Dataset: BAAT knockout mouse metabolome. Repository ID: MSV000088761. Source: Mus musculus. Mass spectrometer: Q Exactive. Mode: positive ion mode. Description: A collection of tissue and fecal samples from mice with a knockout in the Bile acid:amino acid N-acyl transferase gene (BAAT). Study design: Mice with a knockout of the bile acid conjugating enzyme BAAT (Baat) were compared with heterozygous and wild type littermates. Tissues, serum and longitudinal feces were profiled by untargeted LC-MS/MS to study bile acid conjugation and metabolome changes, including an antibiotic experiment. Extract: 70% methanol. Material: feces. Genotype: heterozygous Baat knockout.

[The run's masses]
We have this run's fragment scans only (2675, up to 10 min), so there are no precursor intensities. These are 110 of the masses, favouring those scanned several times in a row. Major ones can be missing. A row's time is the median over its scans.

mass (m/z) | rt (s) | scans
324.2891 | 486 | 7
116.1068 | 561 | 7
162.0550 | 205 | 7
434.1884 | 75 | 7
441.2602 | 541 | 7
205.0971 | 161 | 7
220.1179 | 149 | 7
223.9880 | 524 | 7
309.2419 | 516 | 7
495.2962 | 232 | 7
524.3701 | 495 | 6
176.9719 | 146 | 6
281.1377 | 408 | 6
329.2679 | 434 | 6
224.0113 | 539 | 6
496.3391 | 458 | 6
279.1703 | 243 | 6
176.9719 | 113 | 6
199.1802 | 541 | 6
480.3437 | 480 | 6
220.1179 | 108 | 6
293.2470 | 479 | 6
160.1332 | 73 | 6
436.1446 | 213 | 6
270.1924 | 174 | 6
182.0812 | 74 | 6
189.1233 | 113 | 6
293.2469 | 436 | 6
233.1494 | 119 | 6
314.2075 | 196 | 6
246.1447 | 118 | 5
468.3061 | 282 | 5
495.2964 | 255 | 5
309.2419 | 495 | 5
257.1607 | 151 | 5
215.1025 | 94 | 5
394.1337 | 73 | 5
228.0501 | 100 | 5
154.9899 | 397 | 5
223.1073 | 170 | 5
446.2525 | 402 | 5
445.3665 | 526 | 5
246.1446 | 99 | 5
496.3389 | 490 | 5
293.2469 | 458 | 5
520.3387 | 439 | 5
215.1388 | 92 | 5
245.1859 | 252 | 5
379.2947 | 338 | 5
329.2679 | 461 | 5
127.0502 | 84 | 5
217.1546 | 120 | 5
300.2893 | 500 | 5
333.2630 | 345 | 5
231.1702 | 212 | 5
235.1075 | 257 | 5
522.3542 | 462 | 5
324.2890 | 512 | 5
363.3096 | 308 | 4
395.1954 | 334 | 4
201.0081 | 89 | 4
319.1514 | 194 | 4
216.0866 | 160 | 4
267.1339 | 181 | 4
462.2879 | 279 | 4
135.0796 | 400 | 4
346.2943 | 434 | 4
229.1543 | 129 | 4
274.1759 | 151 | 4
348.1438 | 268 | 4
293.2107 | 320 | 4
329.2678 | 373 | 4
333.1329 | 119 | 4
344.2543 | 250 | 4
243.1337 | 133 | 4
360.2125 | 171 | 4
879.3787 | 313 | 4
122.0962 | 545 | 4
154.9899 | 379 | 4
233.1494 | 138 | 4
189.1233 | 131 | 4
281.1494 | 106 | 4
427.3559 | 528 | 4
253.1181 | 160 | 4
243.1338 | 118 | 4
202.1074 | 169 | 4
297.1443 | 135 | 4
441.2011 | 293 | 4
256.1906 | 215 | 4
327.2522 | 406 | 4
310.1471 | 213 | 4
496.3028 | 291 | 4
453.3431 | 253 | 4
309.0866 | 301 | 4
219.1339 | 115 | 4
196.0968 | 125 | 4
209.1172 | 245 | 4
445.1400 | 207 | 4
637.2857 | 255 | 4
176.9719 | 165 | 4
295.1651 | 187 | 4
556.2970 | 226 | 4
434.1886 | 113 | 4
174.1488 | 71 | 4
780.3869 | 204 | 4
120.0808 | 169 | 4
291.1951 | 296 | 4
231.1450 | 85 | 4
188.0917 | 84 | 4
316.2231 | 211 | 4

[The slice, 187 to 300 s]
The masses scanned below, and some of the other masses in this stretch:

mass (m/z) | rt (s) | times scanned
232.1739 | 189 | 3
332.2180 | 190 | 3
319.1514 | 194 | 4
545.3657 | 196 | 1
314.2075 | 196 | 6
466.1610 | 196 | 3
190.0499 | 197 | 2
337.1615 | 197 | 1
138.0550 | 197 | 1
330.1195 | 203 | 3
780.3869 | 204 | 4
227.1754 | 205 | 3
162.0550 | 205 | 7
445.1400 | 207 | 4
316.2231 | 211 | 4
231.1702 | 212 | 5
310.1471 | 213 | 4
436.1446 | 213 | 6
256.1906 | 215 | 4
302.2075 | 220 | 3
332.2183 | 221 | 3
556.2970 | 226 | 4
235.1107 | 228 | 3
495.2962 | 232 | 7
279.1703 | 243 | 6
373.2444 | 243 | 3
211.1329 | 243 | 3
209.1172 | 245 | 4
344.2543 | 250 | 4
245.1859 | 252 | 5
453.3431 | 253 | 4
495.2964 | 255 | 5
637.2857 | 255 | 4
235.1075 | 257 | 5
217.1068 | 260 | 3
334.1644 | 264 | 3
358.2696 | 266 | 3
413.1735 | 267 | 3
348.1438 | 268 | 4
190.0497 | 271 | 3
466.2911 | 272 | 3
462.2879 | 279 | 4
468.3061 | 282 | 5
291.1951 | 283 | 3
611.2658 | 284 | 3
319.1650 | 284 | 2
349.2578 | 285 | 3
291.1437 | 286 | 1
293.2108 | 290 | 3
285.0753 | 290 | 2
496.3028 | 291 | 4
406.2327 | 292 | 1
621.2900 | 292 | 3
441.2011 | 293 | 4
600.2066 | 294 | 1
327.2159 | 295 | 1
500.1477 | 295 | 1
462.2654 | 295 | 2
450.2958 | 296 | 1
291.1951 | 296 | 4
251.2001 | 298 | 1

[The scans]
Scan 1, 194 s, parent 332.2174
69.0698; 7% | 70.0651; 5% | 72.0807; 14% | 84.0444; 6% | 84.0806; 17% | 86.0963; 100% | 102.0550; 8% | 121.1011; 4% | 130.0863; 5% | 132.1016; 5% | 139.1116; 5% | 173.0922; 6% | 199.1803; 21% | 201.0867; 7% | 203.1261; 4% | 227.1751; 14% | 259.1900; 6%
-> C15H30N3O5+; most likely C15H29N3O5 as [M+H]+. No structure assigned. Estimated probability 0.96. Class: Polypeptides.
Possible structures for C15H29N3O5 [M+H]+ (probability): Ile-Ile-Ser, CCC(C)C(N)C(=O)NC(C(=O)NC(CO)C(=O)O)C(C)CC (9%); Ile-Leu-Ser, CCC(C)C(N)C(=O)NC(CC(C)C)C(=O)NC(CO)C(=O)O (8%); Leu-Ile-Ser, CCC(C)C(NC(=O)C(N)CC(C)C)C(=O)NC(CO)C(=O)O (7%); Leu-Leu-Ser, CC(C)CC(N)C(=O)NC(CC(C)C)C(=O)NC(CO)C(=O)O (5%); other (71%)
Fragment ions: 259.1900 C14H27O4+ (CH3N3O lost); 227.1751 C12H23N2O2+; 201.0867 C8H13N2O4+; 199.1803 C11H23N2O+; 173.0922 C7H13N2O3+; 139.1116 C9H15O+; 132.1016 C6H14NO2+; 130.0863 C6H12NO2+; 121.1011 C9H13+; 102.0550 C4H8NO2+; 86.0963 C5H12N+; 84.0806 C5H10N+; 84.0444 C4H6NO+; 72.0807 C4H10N+; 70.0651 C4H8N+; 69.0698 C5H9+

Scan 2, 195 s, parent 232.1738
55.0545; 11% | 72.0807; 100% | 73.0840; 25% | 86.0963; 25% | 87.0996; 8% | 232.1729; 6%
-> C11H23N2O3+; most likely C11H22N2O3 as [M+H]+. No structure assigned. Estimated probability 0.93. Class: Carboxylic acids and derivatives. The selected precursor is its M+1 isotope peak.

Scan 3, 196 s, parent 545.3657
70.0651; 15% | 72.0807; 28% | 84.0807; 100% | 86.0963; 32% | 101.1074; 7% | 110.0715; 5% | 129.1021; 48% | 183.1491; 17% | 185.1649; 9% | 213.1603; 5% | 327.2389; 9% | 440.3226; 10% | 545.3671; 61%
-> C25H49N6O7+; most likely C25H48N6O7 as [M+H]+. No structure assigned. Estimated probability 0.82. Class: Carboxylic acids and derivatives.
Possible structures for C25H48N6O7 [M+H]+ (probability): CCC(C)C(NC(=O)C(NC(=O)C(NC(=O)C(N)CCCCN)C(C)C)C(C)C)C(=O)NC(CO)C(=O)O (in silico) (9%); CC(C)CC(NC(=O)C(NC(=O)C(NC(=O)C(N)CCCCN)C(C)C)C(C)C)C(=O)NC(CO)C(=O)O (in silico) (3%); other (88%)
Fragment ions: 545.3671 C25H49N6O7+ (precursor); 440.3226 C22H42N5O4+; 327.2389 C16H31N4O3+; 213.1603 C11H21N2O2+; 185.1649 C10H21N2O+; 183.1491 C10H19N2O+; 129.1021 C6H13N2O+; 110.0715 C5H8N3+; 101.1074 C5H13N2+; 86.0963 C5H12N+; 84.0807 C5H10N+; 72.0807 C4H10N+; 70.0651 C4H8N+

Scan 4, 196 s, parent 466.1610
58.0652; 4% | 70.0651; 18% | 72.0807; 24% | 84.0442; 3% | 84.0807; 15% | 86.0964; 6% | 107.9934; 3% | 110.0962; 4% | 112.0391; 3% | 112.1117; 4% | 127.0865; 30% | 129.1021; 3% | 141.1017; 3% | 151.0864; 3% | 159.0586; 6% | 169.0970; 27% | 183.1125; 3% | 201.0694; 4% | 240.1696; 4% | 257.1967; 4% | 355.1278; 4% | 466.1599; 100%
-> Ranked ion formulas (unconfirmed): C25H28N3O2S2+ 0.55; C19H29N3NaO7S+ 0.09. The first would be C25H27N3O2S2 as [M+H]+. If C25H28N3O2S2+: peaks explained: 355.1278 C20H23N2S2+, 183.1125 C9H15N2O2+, 169.0970 C8H13N2O2+, 159.0586 C6H11N2OS+, 151.0864 C8H11N2O+, 141.1017 C7H13N2O+, 129.1021 C6H13N2O+, 127.0865 C6H11N2O+, 112.1117 C7H14N+, 112.0391 C5H6NO2+, 110.0962 C7H12N+, 107.9934 C2H6NS2+, 86.0964 C5H12N+, 84.0807 C5H10N+, 84.0442 C4H6NO+, 72.0807 C4H10N+, 70.0651 C4H8N+, 58.0652 C3H8N+. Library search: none.

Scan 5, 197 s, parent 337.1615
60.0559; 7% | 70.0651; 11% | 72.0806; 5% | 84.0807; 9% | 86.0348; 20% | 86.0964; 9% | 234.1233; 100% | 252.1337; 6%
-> Ion formula probably C14H21N6O4+. Another ion of the same compound would help confirm this. Estimated probability 0.70.
Fragment ions: 252.1337 C12H18N3O3+ (C2H3N3O lost); 234.1233 C12H16N3O2+; 86.0964 C5H12N+; 84.0807 C5H10N+; 72.0806 C4H10N+; 70.0651 C4H8N+

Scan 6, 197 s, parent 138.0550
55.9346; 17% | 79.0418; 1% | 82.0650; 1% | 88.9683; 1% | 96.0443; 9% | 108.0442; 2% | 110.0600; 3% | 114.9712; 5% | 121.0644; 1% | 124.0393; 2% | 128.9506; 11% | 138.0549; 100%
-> Composition C7H8NO2+; not identified further.

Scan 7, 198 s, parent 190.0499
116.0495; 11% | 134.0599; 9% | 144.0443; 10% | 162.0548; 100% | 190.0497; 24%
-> Likely Kynurenic acid, O=C(O)c1cc(=O)c2ccccc2[nH]1 (C10H7NO3, [M+H]+). Estimated probability 0.79. Class: Quinolines and derivatives.
Possible structures for C10H7NO3 [M+H]+ (probability): Kynurenic acid, O=C(O)c1cc(=O)c2ccccc2[nH]1 (79%); 8-hydroxy-2-quinolinecarboxylic acid, O=C(O)c1ccc2cccc(O)c2n1 (5%); other (16%)
Fragment ions: 190.0497 C10H8NO3+ (precursor); 162.0548 C9H8NO2+ (CO lost); 144.0443 C9H6NO+ (CH2O2 lost); 134.0599 C8H8NO+ (C2O2 lost); 116.0495 C8H6N+ (C2H2O3 lost)

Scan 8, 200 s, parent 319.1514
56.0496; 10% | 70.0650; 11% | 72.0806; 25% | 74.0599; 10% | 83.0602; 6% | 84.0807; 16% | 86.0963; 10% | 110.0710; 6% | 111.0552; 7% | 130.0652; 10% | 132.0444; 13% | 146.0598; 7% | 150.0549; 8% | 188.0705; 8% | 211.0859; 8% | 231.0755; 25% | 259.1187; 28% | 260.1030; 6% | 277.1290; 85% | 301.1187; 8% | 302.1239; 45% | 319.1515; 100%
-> Ion formula probably C14H19N6O3+. A better scan would help confirm this. Estimated probability 0.73.
Fragment ions: 319.1515 C14H19N6O3+ (precursor); 302.1239 C14H16N5O3+ (NH3 lost); 277.1290 C13H17N4O3+ (CH2N2 lost); 260.1030 C13H14N3O3+ (CH5N3 lost); 259.1187 C13H15N4O2+ (CH4N2O lost); 231.0755 C12H11N2O3+ (C2H8N4 lost); 188.0705 C11H10NO2+; 150.0549 C8H8NO2+; 146.0598 C9H8NO+; 132.0444 C8H6NO+; 130.0652 C9H8N+; 111.0552 C5H7N2O+; 110.0710 C5H8N3+; 86.0963 C5H12N+; 84.0807 C5H10N+; 83.0602 C4H7N2+; 74.0599 C3H8NO+; 72.0806 C4H10N+; 70.0650 C4H8N+; 56.0496 C3H6N+

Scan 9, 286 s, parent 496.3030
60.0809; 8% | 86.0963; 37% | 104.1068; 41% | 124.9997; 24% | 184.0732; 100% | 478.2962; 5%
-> Lipid PC 15:0 (C23H46NO8P, [M+H]+); chains and positions are not fixed. Estimated probability 0.95.
Fragment ions: 184.0732 C5H15NO4P+; 124.9997 C2H6O4P+; 104.1068 C5H14NO+; 86.0963 C5H12N+; 60.0809 C3H10N+

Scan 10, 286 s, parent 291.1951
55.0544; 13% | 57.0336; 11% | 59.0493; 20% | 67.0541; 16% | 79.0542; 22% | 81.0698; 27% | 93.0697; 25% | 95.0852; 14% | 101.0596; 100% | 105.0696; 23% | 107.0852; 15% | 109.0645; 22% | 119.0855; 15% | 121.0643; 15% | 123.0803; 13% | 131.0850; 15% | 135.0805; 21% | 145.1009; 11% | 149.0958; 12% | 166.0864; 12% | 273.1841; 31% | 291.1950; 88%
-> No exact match. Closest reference: Procurcumadiol, CC1=CC(=O)C(=C(C)C)CC2(O)C1CCC2(C)O ([M+H-H2O]+ 233.1536), shifted by +58.0419 (+C3H6O). That gives C18H27O3+. The scaffold is a hypothesis.
Fragment ions: 291.1950 C18H27O3+ (precursor); 149.0958 C10H13O+; 145.1009 C11H13+; 135.0805 C9H11O+; 131.0850 C10H11+; 123.0803 C8H11O+; 121.0643 C8H9O+; 119.0855 C9H11+; 109.0645 C7H9O+; 107.0852 C8H11+; 105.0696 C8H9+; 101.0596 C5H9O2+; 95.0852 C7H11+; 93.0697 C7H9+; 81.0698 C6H9+; 79.0542 C6H7+; 67.0541 C5H7+; 55.0544 C4H7+

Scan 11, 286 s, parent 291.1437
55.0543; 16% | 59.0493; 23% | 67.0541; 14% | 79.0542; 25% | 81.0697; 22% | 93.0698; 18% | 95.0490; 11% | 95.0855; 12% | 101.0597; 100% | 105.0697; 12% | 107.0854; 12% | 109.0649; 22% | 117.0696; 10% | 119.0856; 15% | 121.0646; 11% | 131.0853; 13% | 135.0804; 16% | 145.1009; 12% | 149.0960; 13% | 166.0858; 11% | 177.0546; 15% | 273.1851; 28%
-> Ranked ion formulas (unconfirmed): C13H23O7+ 0.84. The first would be C13H22O7 as [M+H]+. If C13H23O7+: fragments: 177.0546 C10H9O3+, 149.0960 C10H13O+, 145.1009 C11H13+, 135.0804 C9H11O+, 131.0853 C10H11+, 121.0646 C8H9O+, 119.0856 C9H11+, 117.0696 C9H9+, 109.0649 C7H9O+, 107.0854 C8H11+, 105.0697 C8H9+, 101.0597 C5H9O2+, 95.0855 C7H11+, 95.0490 C6H7O+, 93.0698 C7H9+, 81.0697 C6H9+, 79.0542 C6H7+, 67.0541 C5H7+, 59.0493 C3H7O+, 55.0543 C4H7+. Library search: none.

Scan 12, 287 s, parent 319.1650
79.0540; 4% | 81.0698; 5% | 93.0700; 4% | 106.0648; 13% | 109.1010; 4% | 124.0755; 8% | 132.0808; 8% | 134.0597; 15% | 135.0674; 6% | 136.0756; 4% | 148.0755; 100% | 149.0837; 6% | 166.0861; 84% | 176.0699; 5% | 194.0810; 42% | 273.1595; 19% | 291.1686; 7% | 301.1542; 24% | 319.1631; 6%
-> C17H23N2O4+; most likely C17H22N2O4 as [M+H]+. No structure assigned. Estimated probability 0.91.
Fragment ions: 319.1631 C17H23N2O4+ (precursor); 301.1542 C17H21N2O3+ (H2O lost); 273.1595 C16H21N2O2+ (CH2O2 lost); 194.0810 C10H12NO3+; 176.0699 C10H10NO2+; 166.0861 C9H12NO2+; 148.0755 C9H10NO+; 136.0756 C8H10NO+; 134.0597 C8H8NO+; 132.0808 C9H10N+; 124.0755 C7H10NO+; 109.1010 C8H13+; 106.0648 C7H8N+; 93.0700 C7H9+; 81.0698 C6H9+; 79.0540 C6H7+

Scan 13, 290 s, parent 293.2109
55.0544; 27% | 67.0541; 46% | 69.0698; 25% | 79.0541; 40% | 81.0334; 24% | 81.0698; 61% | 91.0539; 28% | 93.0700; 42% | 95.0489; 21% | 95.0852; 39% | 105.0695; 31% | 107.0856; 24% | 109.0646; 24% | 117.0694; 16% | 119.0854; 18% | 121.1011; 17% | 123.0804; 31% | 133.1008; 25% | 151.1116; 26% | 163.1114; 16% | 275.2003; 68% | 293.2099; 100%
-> [M+H-2H2O]+ of FA 18:2;O3, C18H32O5; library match, given at the level the spectrum supports. Only the carbons, unsaturation and extra oxygens of the chain are known. Class: fatty acid.
Fragment ions: 293.2099 C18H29O3+ (precursor); 275.2003 C18H27O2+ (H2O lost); 163.1114 C11H15O+; 151.1116 C10H15O+; 133.1008 C10H13+; 123.0804 C8H11O+; 121.1011 C9H13+; 119.0854 C9H11+; 117.0694 C9H9+; 109.0646 C7H9O+; 107.0856 C8H11+; 105.0695 C8H9+; 95.0852 C7H11+; 95.0489 C6H7O+; 93.0700 C7H9+; 91.0539 C7H7+; 81.0698 C6H9+; 79.0541 C6H7+; 69.0698 C5H9+; 67.0541 C5H7+; 55.0544 C4H7+

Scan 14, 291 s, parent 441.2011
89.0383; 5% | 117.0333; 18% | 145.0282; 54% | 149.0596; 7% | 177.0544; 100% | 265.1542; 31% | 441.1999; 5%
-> Tentative: Diferuloyl putrescine (C24H28N2O6, [M+H]+), COc1cc(C=CC(=O)NCCCCNC(=O)C=Cc2ccc(O)c(OC)c2)ccc1O, or a close isomer. Compound class: Benzenoids > Phenols.
Fragment ions: 441.1999 C24H29N2O6+ (precursor); 265.1542 C14H21N2O3+; 177.0544 C10H9O3+; 149.0596 C9H9O2+; 145.0282 C9H5O2+; 117.0333 C8H5O+

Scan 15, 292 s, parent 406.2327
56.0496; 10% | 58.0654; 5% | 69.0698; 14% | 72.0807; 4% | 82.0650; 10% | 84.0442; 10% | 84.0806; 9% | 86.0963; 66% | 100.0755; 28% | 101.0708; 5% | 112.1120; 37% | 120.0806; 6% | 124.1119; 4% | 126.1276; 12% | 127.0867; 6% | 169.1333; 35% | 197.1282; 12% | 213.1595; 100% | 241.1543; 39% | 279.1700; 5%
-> C21H32N3O5+; most likely C21H31N3O5 as [M+H]+. No structure assigned. Estimated probability 0.97.
Fragment ions: 279.1700 C15H23N2O3+; 241.1543 C12H21N2O3+; 213.1595 C11H21N2O2+; 197.1282 C10H17N2O2+; 169.1333 C9H17N2O+; 127.0867 C6H11N2O+; 126.1276 C8H16N+; 124.1119 C8H14N+; 120.0806 C8H10N+; 112.1120 C7H14N+; 101.0708 C4H9N2O+; 100.0755 C5H10NO+; 86.0963 C5H12N+; 84.0806 C5H10N+; 84.0442 C4H6NO+; 82.0650 C5H8N+; 72.0807 C4H10N+; 69.0698 C5H9+; 58.0654 C3H8N+; 56.0496 C3H6N+

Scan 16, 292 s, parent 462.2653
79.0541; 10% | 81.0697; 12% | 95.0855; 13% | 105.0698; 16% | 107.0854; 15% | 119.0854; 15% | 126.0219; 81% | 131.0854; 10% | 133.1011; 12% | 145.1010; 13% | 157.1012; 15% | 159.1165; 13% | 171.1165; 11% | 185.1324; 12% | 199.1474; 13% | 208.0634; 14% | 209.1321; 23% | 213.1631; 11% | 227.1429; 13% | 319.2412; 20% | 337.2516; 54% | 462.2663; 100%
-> Level 3: related to the [M+H-2H2O]+ ion of (((7a,12b)-7,12-dihydroxy-24-oxocholan-24-yl)amino)ethanesulfonic acid, CC(CCC(=O)NCCS(=O)(=O)O)C1CCC2C3C(O)CC4CCCCC4(C)C3CC(O)C12C, with -H2 (-2.0157 Da). That gives C26H40NO4S+. Treat the relationship as a lead only.
Fragment ions: 462.2663 C26H40NO4S+ (precursor); 337.2516 C24H33O+; 319.2412 C24H31+; 227.1429 C16H19O+; 213.1631 C16H21+; 209.1321 C16H17+; 208.0634 C7H14NO4S+; 199.1474 C15H19+; 185.1324 C14H17+; 171.1165 C13H15+; 159.1165 C12H15+; 157.1012 C12H13+; 145.1010 C11H13+; 133.1011 C10H13+; 131.0854 C10H11+; 126.0219 C2H8NO3S+; 119.0854 C9H11+; 107.0854 C8H11+; 105.0698 C8H9+; 95.0855 C7H11+; 81.0697 C6H9+; 79.0541 C6H7+

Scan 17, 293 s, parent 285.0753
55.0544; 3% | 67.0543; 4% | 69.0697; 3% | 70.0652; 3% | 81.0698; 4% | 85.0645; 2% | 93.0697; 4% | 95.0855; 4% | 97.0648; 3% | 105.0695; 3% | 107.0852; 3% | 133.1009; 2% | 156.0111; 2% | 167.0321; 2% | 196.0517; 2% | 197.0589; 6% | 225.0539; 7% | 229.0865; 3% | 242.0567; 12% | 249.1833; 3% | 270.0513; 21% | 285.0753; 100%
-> Best formula C16H12O5 as [M+H]+; not identified further.
Fragment ions: 285.0753 C16H13O5+ (precursor); 270.0513 C15H10O5+•; 242.0567 C14H10O4+•; 229.0865 C14H13O3+ (C2O2 lost); 225.0539 C14H9O3+ (C2H4O2 lost); 197.0589 C13H9O2+ (C3H4O3 lost); 196.0517 C13H8O2+•; 105.0695 C8H9+; 67.0543 C5H7+; 55.0544 C4H7+

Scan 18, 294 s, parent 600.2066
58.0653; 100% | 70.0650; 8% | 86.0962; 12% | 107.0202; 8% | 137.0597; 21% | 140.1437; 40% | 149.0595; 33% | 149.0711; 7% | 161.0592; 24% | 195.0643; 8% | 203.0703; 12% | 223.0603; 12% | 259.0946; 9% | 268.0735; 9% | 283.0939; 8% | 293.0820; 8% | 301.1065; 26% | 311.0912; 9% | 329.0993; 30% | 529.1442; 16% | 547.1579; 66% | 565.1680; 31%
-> Composition C30H34NO12+; not identified further. Estimated probability 0.96.
Fragment ions: 565.1680 C30H29O11+ (H2O + NH3 lost); 547.1579 C30H27O10+ (2 H2O + NH3 lost); 311.0912 C18H15O5+; 301.1065 C17H17O5+; 223.0603 C11H11O5+; 203.0703 C12H11O3+; 195.0643 C10H11O4+; 161.0592 C10H9O2+; 149.0595 C9H9O2+; 137.0597 C8H9O2+

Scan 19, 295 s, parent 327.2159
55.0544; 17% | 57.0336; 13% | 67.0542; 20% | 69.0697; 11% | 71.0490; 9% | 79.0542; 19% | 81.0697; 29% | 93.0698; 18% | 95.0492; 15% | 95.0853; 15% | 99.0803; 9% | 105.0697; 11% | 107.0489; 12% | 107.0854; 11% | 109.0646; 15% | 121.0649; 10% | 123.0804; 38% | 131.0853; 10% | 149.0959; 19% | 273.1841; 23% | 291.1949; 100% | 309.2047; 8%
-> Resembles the [M+H-H2O]+ spectrum of FA 18:2;O3 (m/z 311.2217); the precursor differs by +O. Ion formula C18H31O5+. The formula is firmer than the structure.
Fragment ions: 309.2047 C18H29O4+ (H2O lost); 291.1949 C18H27O3+ (2 H2O lost); 273.1841 C18H25O2+ (3 H2O lost); 149.0959 C10H13O+; 131.0853 C10H11+; 123.0804 C8H11O+; 121.0649 C8H9O+; 109.0646 C7H9O+; 107.0854 C8H11+; 107.0489 C7H7O+; 105.0697 C8H9+; 99.0803 C6H11O+; 95.0853 C7H11+; 95.0492 C6H7O+; 93.0698 C7H9+; 81.0697 C6H9+; 79.0542 C6H7+; 71.0490 C4H7O+; 69.0697 C5H9+; 67.0542 C5H7+; 55.0544 C4H7+

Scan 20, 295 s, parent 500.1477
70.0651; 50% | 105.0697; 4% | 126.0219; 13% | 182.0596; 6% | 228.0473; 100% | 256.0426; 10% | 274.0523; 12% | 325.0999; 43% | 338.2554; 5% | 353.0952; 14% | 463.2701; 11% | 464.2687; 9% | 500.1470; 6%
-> By mass alone: 70.0651 C4H8N+. Possible markers: 70.0651 (proline immonium). Ranked ion formulas (unconfirmed): C24H26N3O7S+ 0.24. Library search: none.

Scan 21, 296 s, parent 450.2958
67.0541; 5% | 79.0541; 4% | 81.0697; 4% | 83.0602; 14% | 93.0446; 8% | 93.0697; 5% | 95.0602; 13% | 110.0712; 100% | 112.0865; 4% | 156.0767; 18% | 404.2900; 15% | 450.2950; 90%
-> C24H40N3O5+; most likely C24H39N3O5 as [M+H]+. No structure assigned. Estimated probability 0.78. Class: Carboxylic acids and derivatives.
Fragment ions: 450.2950 C24H40N3O5+ (precursor); 404.2900 C23H38N3O3+ (CH2O2 lost); 156.0767 C6H10N3O2+; 112.0865 C5H10N3+; 110.0712 C5H8N3+; 95.0602 C5H7N2+; 93.0697 C7H9+; 93.0446 C5H5N2+; 83.0602 C4H7N2+; 81.0697 C6H9+; 79.0541 C6H7+; 67.0541 C5H7+

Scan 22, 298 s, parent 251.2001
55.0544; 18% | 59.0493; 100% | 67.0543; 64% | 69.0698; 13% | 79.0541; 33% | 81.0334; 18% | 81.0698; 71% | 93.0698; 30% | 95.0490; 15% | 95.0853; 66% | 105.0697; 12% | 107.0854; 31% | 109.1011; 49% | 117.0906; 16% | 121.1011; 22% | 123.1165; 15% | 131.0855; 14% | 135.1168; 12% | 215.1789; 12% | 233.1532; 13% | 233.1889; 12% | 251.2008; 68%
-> Composition C16H27O2+; not identified further. Estimated probability 1.00. Class: Fatty Acyls.
Fragment ions: 251.2008 C16H27O2+ (precursor); 233.1889 C16H25O+ (H2O lost); 215.1789 C16H23+ (2 H2O lost); 135.1168 C10H15+; 131.0855 C10H11+; 123.1165 C9H15+; 121.1011 C9H13+; 117.0906 C6H13O2+; 109.1011 C8H13+; 107.0854 C8H11+; 105.0697 C8H9+; 95.0853 C7H11+; 95.0490 C6H7O+; 93.0698 C7H9+; 81.0698 C6H9+; 81.0334 C5H5O+; 79.0541 C6H7+; 69.0698 C5H9+; 67.0543 C5H7+; 59.0493 C3H7O+; 55.0544 C4H7+

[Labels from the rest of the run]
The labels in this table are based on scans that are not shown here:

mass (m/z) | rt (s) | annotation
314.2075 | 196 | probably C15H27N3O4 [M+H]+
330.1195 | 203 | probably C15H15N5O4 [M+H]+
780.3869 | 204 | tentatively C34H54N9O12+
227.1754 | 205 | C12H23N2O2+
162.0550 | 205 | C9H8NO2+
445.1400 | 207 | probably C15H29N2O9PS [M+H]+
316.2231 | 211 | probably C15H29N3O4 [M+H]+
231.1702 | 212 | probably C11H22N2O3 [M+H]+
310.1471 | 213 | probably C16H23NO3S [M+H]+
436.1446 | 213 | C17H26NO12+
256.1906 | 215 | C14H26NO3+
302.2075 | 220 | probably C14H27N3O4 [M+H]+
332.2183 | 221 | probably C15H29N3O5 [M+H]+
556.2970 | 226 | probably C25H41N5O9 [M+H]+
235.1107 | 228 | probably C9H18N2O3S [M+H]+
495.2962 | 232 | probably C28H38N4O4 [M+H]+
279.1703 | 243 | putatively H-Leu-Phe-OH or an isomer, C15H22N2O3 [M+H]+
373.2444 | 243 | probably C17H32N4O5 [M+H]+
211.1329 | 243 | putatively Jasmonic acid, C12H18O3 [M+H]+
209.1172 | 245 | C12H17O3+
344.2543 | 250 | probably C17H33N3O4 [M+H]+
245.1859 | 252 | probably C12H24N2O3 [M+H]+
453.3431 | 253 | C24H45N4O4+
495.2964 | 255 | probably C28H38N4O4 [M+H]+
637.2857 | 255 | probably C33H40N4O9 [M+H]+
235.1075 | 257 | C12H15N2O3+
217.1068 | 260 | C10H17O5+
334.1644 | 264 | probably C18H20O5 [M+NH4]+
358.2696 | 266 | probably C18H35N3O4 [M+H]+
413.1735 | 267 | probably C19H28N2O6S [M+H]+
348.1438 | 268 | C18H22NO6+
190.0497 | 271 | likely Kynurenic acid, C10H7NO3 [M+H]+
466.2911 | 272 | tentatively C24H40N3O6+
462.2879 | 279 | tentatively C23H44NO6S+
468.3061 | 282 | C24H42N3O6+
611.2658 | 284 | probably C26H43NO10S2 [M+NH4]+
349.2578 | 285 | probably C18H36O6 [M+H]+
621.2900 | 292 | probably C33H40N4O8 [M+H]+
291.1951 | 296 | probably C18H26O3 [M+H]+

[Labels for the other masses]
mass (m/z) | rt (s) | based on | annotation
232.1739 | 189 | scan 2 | perhaps an isotope peak of C11H23N2O3+
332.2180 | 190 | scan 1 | probably C15H29N3O5 [M+H]+
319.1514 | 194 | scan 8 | tentatively C14H19N6O3+
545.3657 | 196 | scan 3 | probably C25H48N6O7 [M+H]+
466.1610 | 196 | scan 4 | not assigned
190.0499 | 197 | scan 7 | likely Kynurenic acid, C10H7NO3 [M+H]+
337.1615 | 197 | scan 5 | tentatively C14H21N6O4+
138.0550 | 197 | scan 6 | probably C7H8NO2+
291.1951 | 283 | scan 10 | C18H27O3+
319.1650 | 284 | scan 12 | probably C17H22N2O4 [M+H]+
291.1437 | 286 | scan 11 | not assigned
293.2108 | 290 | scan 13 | putatively FA 18:2;O3, C18H32O5 [M+H-2H2O]+
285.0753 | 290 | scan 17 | probably C16H12O5 [M+H]+
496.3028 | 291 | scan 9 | PC 15:0, C23H46NO8P [M+H]+
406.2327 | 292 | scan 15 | probably C21H31N3O5 [M+H]+
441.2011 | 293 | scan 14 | tentatively Diferuloyl putrescine or an isomer, C24H28N2O6 [M+H]+
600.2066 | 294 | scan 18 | C30H34NO12+
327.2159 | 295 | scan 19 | C18H31O5+
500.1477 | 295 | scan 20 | not assigned
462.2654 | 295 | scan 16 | C26H40NO4S+
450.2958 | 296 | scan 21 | probably C24H39N3O5 [M+H]+
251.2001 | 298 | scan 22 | C16H27O2+